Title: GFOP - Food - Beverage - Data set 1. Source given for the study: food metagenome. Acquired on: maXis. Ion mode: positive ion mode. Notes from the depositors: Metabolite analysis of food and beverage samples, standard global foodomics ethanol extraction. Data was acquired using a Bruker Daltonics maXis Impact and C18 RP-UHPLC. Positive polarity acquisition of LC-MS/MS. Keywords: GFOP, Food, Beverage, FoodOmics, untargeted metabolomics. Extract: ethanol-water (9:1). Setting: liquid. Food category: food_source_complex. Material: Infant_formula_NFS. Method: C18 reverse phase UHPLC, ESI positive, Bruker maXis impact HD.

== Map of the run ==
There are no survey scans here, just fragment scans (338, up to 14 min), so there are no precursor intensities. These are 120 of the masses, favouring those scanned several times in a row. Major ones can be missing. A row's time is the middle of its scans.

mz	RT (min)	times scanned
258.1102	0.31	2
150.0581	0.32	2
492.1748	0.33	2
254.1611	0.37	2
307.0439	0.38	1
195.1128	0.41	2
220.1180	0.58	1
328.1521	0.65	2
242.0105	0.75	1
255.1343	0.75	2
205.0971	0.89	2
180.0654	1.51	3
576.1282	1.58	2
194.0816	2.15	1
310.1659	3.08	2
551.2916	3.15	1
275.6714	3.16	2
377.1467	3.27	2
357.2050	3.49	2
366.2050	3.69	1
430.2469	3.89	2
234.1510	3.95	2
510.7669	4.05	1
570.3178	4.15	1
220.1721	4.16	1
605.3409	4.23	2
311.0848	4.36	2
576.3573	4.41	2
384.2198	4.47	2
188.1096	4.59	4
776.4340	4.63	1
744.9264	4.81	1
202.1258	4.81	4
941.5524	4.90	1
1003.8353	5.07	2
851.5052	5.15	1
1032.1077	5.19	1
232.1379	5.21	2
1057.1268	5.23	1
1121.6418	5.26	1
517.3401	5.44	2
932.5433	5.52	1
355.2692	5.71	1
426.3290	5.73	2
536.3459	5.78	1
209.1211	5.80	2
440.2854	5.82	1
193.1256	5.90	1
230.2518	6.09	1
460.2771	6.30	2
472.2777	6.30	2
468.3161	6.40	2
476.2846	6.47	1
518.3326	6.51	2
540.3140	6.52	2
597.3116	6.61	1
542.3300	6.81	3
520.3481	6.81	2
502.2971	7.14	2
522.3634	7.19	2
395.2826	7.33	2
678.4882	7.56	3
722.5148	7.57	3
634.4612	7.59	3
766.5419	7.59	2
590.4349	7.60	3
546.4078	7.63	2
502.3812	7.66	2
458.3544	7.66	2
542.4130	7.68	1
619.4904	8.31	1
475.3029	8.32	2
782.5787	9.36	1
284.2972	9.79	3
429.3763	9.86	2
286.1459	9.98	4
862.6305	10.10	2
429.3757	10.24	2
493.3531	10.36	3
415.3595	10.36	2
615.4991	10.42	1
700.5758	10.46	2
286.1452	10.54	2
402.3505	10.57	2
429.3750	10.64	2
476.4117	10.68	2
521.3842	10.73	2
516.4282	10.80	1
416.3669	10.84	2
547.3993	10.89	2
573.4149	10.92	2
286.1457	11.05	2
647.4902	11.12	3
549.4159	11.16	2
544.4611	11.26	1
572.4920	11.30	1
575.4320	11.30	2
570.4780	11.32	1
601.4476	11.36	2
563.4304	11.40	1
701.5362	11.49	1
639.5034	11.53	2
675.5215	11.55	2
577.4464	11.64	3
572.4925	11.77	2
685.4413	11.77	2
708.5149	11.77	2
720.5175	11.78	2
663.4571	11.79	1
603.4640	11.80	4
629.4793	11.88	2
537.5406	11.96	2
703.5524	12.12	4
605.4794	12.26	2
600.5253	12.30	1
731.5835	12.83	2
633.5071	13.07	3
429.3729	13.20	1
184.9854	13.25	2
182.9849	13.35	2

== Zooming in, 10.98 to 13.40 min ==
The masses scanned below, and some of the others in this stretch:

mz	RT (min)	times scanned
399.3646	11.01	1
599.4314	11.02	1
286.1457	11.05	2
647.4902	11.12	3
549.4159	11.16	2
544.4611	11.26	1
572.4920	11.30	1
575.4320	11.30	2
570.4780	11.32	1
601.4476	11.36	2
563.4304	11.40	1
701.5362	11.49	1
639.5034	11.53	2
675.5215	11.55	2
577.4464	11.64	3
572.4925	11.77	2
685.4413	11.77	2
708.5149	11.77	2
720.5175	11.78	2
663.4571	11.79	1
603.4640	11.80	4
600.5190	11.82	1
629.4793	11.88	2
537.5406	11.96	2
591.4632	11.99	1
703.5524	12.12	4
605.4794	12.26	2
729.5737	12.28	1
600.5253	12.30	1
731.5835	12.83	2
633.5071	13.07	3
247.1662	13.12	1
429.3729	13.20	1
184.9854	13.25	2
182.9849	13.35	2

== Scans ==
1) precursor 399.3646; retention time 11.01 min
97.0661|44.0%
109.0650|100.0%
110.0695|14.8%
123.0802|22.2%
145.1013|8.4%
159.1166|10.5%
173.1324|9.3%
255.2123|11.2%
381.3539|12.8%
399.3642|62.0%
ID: [M+H]+ of C28H46O; best candidate, uncertain: campest-4-en-3-one, CC(C)C(C)CCC(C)C1CCC2C3CCC4=CC(=O)CCC4(C)C3CCC12C. Confidence 0.66. Likely class: Steroids and steroid derivatives.
Peaks:
- 97.0661: C6H9O+
- 109.0650: C7H9O+
- 123.0802: C8H11O+
- 145.1013: C11H13+
- 159.1166: C12H15+
- 173.1324: C13H17+
- 255.2123: C19H27+
- 381.3539: C28H45+ loss of H2O
- 399.3642: C28H47O+ (precursor)
Structure candidates for C28H46O [M+H]+, most likely first:
- 66% campest-4-en-3-one, CC(C)C(C)CCC(C)C1CCC2C3CCC4=CC(=O)CCC4(C)C3CCC12C
- 3% CCC(C)CCCC(C)C1CCC2C3CCC4=CC(=O)CCC4(C)C3CCC12C
- 31% something else

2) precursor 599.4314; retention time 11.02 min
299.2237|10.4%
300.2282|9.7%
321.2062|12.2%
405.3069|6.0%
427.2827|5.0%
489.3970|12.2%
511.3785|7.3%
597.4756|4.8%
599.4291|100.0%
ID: Ion formula probably C35H60NaO6+.
Peaks:
- 299.2237: C17H31O4+
- 427.2827: C25H40NaO4+
- 599.4291: C35H60NaO6+ (precursor)

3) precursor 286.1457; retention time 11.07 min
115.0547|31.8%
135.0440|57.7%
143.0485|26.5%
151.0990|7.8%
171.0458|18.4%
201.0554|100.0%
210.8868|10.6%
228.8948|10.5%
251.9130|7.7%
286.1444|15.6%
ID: Ion formula probably C17H20NO3+. This scan alone may not settle the call. Confidence 0.86.
Peaks:
- 115.0547: C9H7+
- 135.0440: C8H7O2+
- 143.0485: C10H7O+
- 171.0458: C11H7O2+
- 201.0554: C12H9O3+ loss of C5H11N
- 286.1444: C17H20NO3+ (precursor)

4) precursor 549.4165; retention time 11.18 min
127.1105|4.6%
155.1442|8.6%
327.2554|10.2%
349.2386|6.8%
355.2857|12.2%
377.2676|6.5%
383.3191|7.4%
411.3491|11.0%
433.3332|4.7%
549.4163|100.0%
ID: Ion C31H58NaO6+, likely [M+Na]+ of C31H58O6; structure open. This scan alone may not settle the call. Confidence 0.79.
Peaks:
- 127.1105: C8H15O+
- 155.1442: C10H19O+
- 327.2554: C19H35O4+
- 349.2386: C19H34NaO4+
- 377.2676: C21H38NaO4+
- 383.3191: C23H43O4+
- 433.3332: C25H46NaO4+
- 549.4163: C31H58NaO6+ (precursor)

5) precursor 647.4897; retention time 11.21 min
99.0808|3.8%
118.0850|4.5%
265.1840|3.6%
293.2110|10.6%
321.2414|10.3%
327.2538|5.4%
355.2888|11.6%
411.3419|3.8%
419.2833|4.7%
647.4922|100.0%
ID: Ion formula probably C37H68NaO7+. This scan alone may not settle the call. Confidence 0.71.
Peaks:
- 99.0808: C6H11O+
- 355.2888: C21H39O4+
- 411.3419: C23H48NaO4+

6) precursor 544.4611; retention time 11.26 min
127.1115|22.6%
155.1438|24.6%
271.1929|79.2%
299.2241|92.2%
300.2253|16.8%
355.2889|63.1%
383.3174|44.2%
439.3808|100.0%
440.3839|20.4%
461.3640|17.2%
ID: Ion C31H62NO6+, likely [M+NH4]+ of C31H58O6; structure open. Confidence 0.99. Likely class: Glycerolipids.
Peaks:
- 127.1115: C8H15O+
- 155.1438: C10H19O+
- 271.1929: C15H27O4+
- 299.2241: C17H31O4+
- 355.2889: C21H39O4+
- 383.3174: C23H43O4+
- 439.3808: C27H51O4+

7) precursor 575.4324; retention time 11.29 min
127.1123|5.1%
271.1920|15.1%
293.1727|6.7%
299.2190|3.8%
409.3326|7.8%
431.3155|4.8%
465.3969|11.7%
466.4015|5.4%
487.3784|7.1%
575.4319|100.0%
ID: Ion formula probably C33H60NaO6+.
Peaks:
- 127.1123: C8H15O+
- 271.1920: C15H27O4+
- 431.3155: C25H44NaO4+
- 575.4319: C33H60NaO6+ (precursor)

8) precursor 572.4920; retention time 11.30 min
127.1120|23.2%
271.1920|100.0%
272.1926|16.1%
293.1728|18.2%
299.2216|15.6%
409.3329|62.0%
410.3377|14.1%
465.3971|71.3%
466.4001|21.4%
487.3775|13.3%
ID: Ion formula probably C33H66NO6+.

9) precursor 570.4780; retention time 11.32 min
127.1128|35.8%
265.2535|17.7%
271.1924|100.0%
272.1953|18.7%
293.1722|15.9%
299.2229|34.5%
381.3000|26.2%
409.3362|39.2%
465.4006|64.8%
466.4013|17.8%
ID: Ion formula C33H64NO6+; adduct and structure open. Confidence 0.99. Likely class: Glycerolipids.
Peaks:
- 127.1128: C8H15O+
- 265.2535: C18H33O+
- 271.1924: C15H27O4+
- 293.1722: C17H25O4+
- 299.2229: C17H31O4+
- 381.3000: C23H41O4+
- 409.3362: C25H45O4+

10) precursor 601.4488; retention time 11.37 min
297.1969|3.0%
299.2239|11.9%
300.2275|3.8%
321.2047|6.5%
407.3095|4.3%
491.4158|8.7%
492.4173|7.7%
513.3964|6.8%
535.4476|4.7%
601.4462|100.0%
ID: Ion formula probably C35H62NaO6+.
Peaks:
- 299.2239: C17H31O4+
- 407.3095: C23H44NaO4+
- 491.4158: C31H55O4+
- 601.4462: C35H62NaO6+ (precursor)

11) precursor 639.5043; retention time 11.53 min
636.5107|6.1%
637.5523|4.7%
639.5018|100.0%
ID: Ion formula probably C41H67O5+. This scan alone may not settle the call.

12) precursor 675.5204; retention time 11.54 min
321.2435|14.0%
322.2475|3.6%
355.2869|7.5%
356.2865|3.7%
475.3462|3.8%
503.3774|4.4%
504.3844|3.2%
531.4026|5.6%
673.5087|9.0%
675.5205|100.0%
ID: Ion formula probably C39H72NaO7+.
Peaks:
- 355.2869: C21H39O4+
- 503.3774: C29H52NaO5+
- 531.4026: C31H56NaO5+
- 675.5205: C39H72NaO7+ (precursor)

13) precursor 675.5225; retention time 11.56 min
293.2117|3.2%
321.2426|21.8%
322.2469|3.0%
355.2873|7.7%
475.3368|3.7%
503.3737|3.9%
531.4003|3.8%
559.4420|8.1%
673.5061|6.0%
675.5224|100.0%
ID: Ion formula probably C39H72NaO7+. Confidence 0.62.
Peaks:
- 355.2873: C21H39O4+
- 475.3368: C27H48NaO5+
- 503.3737: C29H52NaO5+
- 531.4003: C31H56NaO5+
- 675.5224: C39H72NaO7+ (precursor)

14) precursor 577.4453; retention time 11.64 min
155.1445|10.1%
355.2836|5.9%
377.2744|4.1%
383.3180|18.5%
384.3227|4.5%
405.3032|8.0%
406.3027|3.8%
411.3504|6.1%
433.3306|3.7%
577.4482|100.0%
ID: Ion formula probably C33H62NaO6+.
Peaks:
- 155.1445: C10H19O+
- 405.3032: C23H42NaO4+
- 411.3504: C25H47O4+
- 433.3306: C25H46NaO4+
- 577.4482: C33H62NaO6+ (precursor)

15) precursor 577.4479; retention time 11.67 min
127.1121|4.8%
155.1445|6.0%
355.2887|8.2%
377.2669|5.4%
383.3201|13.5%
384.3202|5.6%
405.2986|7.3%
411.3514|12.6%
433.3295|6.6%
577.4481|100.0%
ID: Ion formula probably C33H62NaO6+.
Peaks:
- 127.1121: C8H15O+
- 155.1445: C10H19O+
- 355.2887: C21H39O4+
- 377.2669: C21H38NaO4+
- 383.3201: C23H43O4+
- 405.2986: C23H42NaO4+
- 411.3514: C25H47O4+
- 433.3295: C25H46NaO4+
- 577.4481: C33H62NaO6+ (precursor)

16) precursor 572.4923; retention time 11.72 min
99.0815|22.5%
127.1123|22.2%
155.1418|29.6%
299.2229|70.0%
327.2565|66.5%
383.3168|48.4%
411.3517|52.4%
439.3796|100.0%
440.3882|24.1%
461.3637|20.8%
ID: Ion formula C33H66NO6+; adduct and structure open. Confidence 1.00. Likely class: Glycerolipids.
Peaks:
- 99.0815: C6H11O+
- 127.1123: C8H15O+
- 155.1418: C10H19O+
- 299.2229: C17H31O4+
- 327.2565: C19H35O4+
- 383.3168: C23H43O4+
- 411.3517: C25H47O4+
- 439.3796: C27H51O4+
- 440.3882: C30H50NO+

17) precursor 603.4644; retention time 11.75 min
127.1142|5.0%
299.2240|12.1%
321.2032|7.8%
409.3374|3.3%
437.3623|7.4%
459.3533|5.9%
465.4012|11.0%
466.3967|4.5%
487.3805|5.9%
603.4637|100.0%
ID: Ion formula probably C35H64NaO6+.
Peaks:
- 299.2240: C17H31O4+
- 487.3805: C29H52NaO4+
- 603.4637: C35H64NaO6+ (precursor)

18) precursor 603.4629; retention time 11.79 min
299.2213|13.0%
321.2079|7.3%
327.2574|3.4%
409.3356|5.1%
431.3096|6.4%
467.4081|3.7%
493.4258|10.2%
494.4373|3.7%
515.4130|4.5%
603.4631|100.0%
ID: Ion formula probably C35H64NaO6+.
Peaks:
- 327.2574: C19H35O4+
- 409.3356: C25H45O4+
- 431.3096: C25H44NaO4+
- 603.4631: C35H64NaO6+ (precursor)

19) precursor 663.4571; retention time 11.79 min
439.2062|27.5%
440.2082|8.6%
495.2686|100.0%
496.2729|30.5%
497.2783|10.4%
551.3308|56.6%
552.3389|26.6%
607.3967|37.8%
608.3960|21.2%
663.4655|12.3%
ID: Likely Tris(2,4-di-tert-butylphenyl)phosphate, CC(C)(C)c1ccc(OP(=O)(Oc2ccc(C(C)(C)C)cc2C(C)(C)C)Oc2ccc(C(C)(C)C)cc2C(C)(C)C)c(C(C)(C)C)c1 (C42H63O4P, [M+H]+). Confidence 0.84. Likely class: Organic phosphoric acids and derivatives.
Peaks:
- 439.2062: C26H32O4P+
- 495.2686: C30H40O4P+
- 551.3308: C34H48O4P+
- 607.3967: C38H56O4P+ loss of C4H8
Structure candidates for C42H63O4P [M+H]+, most likely first:
- 84% Tris(2,4-di-tert-butylphenyl)phosphate, CC(C)(C)c1ccc(OP(=O)(Oc2ccc(C(C)(C)C)cc2C(C)(C)C)Oc2ccc(C(C)(C)C)cc2C(C)(C)C)c(C(C)(C)C)c1
- 16% something else

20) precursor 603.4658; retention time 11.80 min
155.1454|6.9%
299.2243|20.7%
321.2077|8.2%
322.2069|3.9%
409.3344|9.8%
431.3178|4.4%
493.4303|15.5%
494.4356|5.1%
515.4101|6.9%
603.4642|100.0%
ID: Ion formula probably C35H64NaO6+.
Peaks:
- 299.2243: C17H31O4+
- 431.3178: C25H44NaO4+
- 493.4303: C31H57O4+
- 603.4642: C35H64NaO6+ (precursor)

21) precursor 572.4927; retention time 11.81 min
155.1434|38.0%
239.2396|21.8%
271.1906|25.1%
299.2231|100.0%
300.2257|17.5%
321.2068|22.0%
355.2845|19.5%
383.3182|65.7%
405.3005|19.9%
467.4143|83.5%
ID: Ion C33H66NO6+, likely [M+NH4]+ of C33H62O6; structure open. Confidence 0.95. Likely class: Glycerolipids.
Peaks:
- 155.1434: C10H19O+
- 239.2396: C16H31O+
- 271.1906: C15H27O4+
- 299.2231: C17H31O4+
- 355.2845: C21H39O4+
- 383.3182: C23H43O4+
- 467.4143: C29H55O4+

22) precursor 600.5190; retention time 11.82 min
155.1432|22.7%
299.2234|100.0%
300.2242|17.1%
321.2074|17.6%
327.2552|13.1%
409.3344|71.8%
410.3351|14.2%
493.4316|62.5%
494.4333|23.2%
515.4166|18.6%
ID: Ion C35H70NO6+, likely [M+NH4]+ of C35H66O6; structure open. Confidence 0.94.
Peaks:
- 155.1432: C10H19O+
- 299.2234: C17H31O4+
- 321.2074: C19H29O4+
- 327.2552: C19H35O4+

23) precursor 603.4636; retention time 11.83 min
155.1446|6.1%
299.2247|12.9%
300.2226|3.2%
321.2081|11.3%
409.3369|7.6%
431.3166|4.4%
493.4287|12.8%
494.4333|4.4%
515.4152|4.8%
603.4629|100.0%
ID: Ion formula probably C35H64NaO6+.
Peaks:
- 155.1446: C10H19O+
- 299.2247: C17H31O4+
- 409.3369: C25H45O4+
- 431.3166: C25H44NaO4+
- 515.4152: C33H55O4+
- 603.4629: C35H64NaO6+ (precursor)

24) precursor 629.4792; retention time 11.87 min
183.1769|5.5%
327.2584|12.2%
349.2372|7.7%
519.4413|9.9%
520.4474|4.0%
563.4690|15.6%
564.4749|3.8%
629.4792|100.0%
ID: Ion formula probably C37H66NaO6+.

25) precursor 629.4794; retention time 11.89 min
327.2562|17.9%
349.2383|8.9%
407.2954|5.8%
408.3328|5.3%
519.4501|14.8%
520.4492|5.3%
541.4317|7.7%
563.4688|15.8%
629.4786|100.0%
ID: Ion formula probably C37H66NaO6+.
Peaks:
- 327.2562: C19H35O4+
- 519.4501: C35H60NaO+
- 541.4317: C35H57O4+
- 629.4786: C37H66NaO6+ (precursor)

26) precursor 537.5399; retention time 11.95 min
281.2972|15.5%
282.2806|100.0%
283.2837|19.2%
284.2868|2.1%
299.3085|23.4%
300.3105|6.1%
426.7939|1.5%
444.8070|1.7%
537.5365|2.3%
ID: [M+H]+ of C34H68N2O2; a weak lead is N-[2-(hexadecanoylamino)ethyl]hexadecanamide, CCCCCCCCCCCCCCCC(=O)NCCNC(=O)CCCCCCCCCCCCCCC or something close to it. Confidence 0.68. Likely class: Fatty Acyls.
Peaks:
- 281.2972: C18H37N2+
- 282.2806: C18H36NO+
- 299.3085: C18H39N2O+
- 537.5365: C34H69N2O2+ (precursor)

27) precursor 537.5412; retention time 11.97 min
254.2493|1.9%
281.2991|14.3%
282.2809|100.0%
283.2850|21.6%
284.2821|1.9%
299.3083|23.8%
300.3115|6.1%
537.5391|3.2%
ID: [M+H]+ of C34H68N2O2; a weak lead is N-[2-(hexadecanoylamino)ethyl]hexadecanamide, CCCCCCCCCCCCCCCC(=O)NCCNC(=O)CCCCCCCCCCCCCCC or something close to it. Confidence 0.68. Likely class: Fatty Acyls.
Peaks:
- 282.2809: C18H36NO+
- 299.3083: C18H39N2O+
- 537.5391: C34H69N2O2+ (precursor)

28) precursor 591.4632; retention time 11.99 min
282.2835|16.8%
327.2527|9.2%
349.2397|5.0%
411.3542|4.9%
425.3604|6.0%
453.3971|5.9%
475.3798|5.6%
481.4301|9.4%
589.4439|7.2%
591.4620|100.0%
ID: Ion formula probably C34H64NaO6+. This scan alone may not settle the call. Confidence 0.70.
Peaks:
- 349.2397: C19H34NaO4+
- 475.3798: C28H52NaO4+
- 481.4301: C30H57O4+
- 591.4620: C34H64NaO6+ (precursor)

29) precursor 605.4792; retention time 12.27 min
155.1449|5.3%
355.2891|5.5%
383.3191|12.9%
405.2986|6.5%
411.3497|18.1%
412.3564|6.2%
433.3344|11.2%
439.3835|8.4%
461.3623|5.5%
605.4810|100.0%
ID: Ion formula probably C35H66NaO6+.
Peaks:
- 155.1449: C10H19O+
- 355.2891: C21H39O4+
- 383.3191: C23H43O4+
- 405.2986: C23H42NaO4+
- 433.3344: C25H46NaO4+
- 439.3835: C27H51O4+
- 461.3623: C27H50NaO4+
- 605.4810: C35H66NaO6+ (precursor)

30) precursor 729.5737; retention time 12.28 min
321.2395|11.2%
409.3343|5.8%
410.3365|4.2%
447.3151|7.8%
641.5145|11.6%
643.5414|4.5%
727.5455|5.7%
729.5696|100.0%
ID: Ion formula probably C43H78NaO7+. This scan alone may not settle the call. Confidence 0.52.
Peaks:
- 447.3151: C27H43O5+
- 729.5696: C43H78NaO7+ (precursor)

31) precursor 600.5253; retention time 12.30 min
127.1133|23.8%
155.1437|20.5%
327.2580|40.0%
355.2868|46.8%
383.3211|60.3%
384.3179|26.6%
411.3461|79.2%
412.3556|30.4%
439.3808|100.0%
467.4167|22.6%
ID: Ion formula C35H70NO6+; adduct and structure open. Confidence 1.00. Likely class: Glycerolipids.
Peaks:
- 127.1133: C8H15O+
- 155.1437: C10H19O+
- 355.2868: C21H39O4+
- 411.3461: C25H47O4+
- 439.3808: C27H51O4+

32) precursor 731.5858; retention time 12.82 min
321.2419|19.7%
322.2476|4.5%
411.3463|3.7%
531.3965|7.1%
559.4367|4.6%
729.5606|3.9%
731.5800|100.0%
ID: Ion formula probably C43H80NaO7+.
Peaks:
- 559.4367: C33H60NaO5+
- 731.5800: C43H80NaO7+ (precursor)

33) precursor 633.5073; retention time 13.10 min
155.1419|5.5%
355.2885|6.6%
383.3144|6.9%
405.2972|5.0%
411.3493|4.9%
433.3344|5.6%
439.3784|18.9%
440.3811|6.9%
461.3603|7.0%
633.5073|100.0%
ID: Ion C37H70NaO6+, likely [M+Na]+ of C37H70O6; structure open. Confidence 0.87. Likely class: Glycerolipids.
Peaks:
- 155.1419: C10H19O+
- 355.2885: C21H39O4+
- 405.2972: C23H42NaO4+
- 433.3344: C25H46NaO4+
- 461.3603: C27H50NaO4+
- 633.5073: C37H70NaO6+ (precursor)

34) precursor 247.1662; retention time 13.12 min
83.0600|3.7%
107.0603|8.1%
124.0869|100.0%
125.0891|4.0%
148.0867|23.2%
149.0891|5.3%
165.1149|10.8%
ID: Ion formula probably C12H19N6+. Confidence 0.74.
Peaks:
- 107.0603: C6H7N2+
- 124.0869: C6H10N3+
- 148.0867: C8H10N3+ loss of C4H9N3
- 165.1149: C8H13N4+ loss of C4H6N2

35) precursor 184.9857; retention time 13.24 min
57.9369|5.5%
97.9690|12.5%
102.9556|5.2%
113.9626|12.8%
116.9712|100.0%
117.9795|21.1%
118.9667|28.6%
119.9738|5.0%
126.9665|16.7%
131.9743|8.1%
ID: Likely inorganic or metal-containing ion. Confidence 0.80.

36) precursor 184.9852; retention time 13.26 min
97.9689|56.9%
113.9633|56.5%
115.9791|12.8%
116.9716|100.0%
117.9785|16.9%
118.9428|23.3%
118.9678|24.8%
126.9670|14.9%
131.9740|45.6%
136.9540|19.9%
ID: Likely inorganic or metal-containing ion. Confidence 0.80.

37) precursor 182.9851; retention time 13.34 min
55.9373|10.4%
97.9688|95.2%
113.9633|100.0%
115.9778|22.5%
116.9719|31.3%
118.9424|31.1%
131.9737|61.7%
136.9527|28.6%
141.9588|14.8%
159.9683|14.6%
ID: Likely inorganic or metal-containing ion. Confidence 0.80.

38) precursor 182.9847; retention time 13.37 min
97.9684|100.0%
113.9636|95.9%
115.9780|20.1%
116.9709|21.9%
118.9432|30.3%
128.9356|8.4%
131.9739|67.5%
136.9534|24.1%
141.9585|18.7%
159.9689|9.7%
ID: Likely inorganic or metal-containing ion. Confidence 0.80.

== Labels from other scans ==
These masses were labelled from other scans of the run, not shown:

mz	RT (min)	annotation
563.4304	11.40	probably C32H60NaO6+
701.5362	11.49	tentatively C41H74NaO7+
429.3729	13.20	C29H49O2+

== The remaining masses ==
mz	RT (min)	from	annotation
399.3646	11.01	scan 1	tentatively campest-4-en-3-one, C28H46O [M+H]+
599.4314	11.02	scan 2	tentatively C35H60NaO6+
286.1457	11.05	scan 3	tentatively C17H20NO3+
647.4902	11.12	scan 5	tentatively C37H68NaO7+
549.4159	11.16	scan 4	probably C31H58O6 [M+Na]+
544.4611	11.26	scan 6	probably C31H58O6 [M+NH4]+
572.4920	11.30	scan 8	tentatively C33H66NO6+
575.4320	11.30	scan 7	tentatively C33H60NaO6+
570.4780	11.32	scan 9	C33H64NO6+
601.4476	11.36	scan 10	tentatively C35H62NaO6+
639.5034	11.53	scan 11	tentatively C41H67O5+
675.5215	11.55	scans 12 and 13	tentatively C39H72NaO7+
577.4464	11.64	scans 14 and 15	tentatively C33H62NaO6+
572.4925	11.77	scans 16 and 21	probably C33H62O6 [M+NH4]+
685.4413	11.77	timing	probably [M+Na]+ of the molecule that gives 663.4571 (likely Tris(2,4-di-tert-butylphenyl)phosphate), usually a lab contaminant
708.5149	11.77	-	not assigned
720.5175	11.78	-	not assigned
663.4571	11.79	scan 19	likely Tris(2,4-di-tert-butylphenyl)phosphate, C42H63O4P [M+H]+, usually a lab contaminant
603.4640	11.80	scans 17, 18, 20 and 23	tentatively C35H64NaO6+
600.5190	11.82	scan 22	probably C35H66O6 [M+NH4]+
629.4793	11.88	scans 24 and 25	tentatively C37H66NaO6+
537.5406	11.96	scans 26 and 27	tentatively N-[2-(hexadecanoylamino)ethyl]hexadecanamide or an isomer, C34H68N2O2 [M+H]+, usually a lab contaminant
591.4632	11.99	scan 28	tentatively C34H64NaO6+
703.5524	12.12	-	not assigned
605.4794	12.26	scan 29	tentatively C35H66NaO6+
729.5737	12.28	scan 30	tentatively C43H78NaO7+
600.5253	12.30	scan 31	C35H70NO6+
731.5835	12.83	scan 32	tentatively C43H80NaO7+
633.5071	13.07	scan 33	probably C37H70O6 [M+Na]+
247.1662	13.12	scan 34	tentatively C12H19N6+
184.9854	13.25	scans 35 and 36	probably an inorganic or metal-containing ion
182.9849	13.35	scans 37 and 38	probably an inorganic or metal-containing ion

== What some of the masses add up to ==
- At 11.79 min, 2 masses probably come from one molecule, likely Tris(2,4-di-tert-butylphenyl)phosphate (C42H63O4P), usually a lab contaminant: 663.4571 [M+H]+ and 685.4413 [M+Na]+.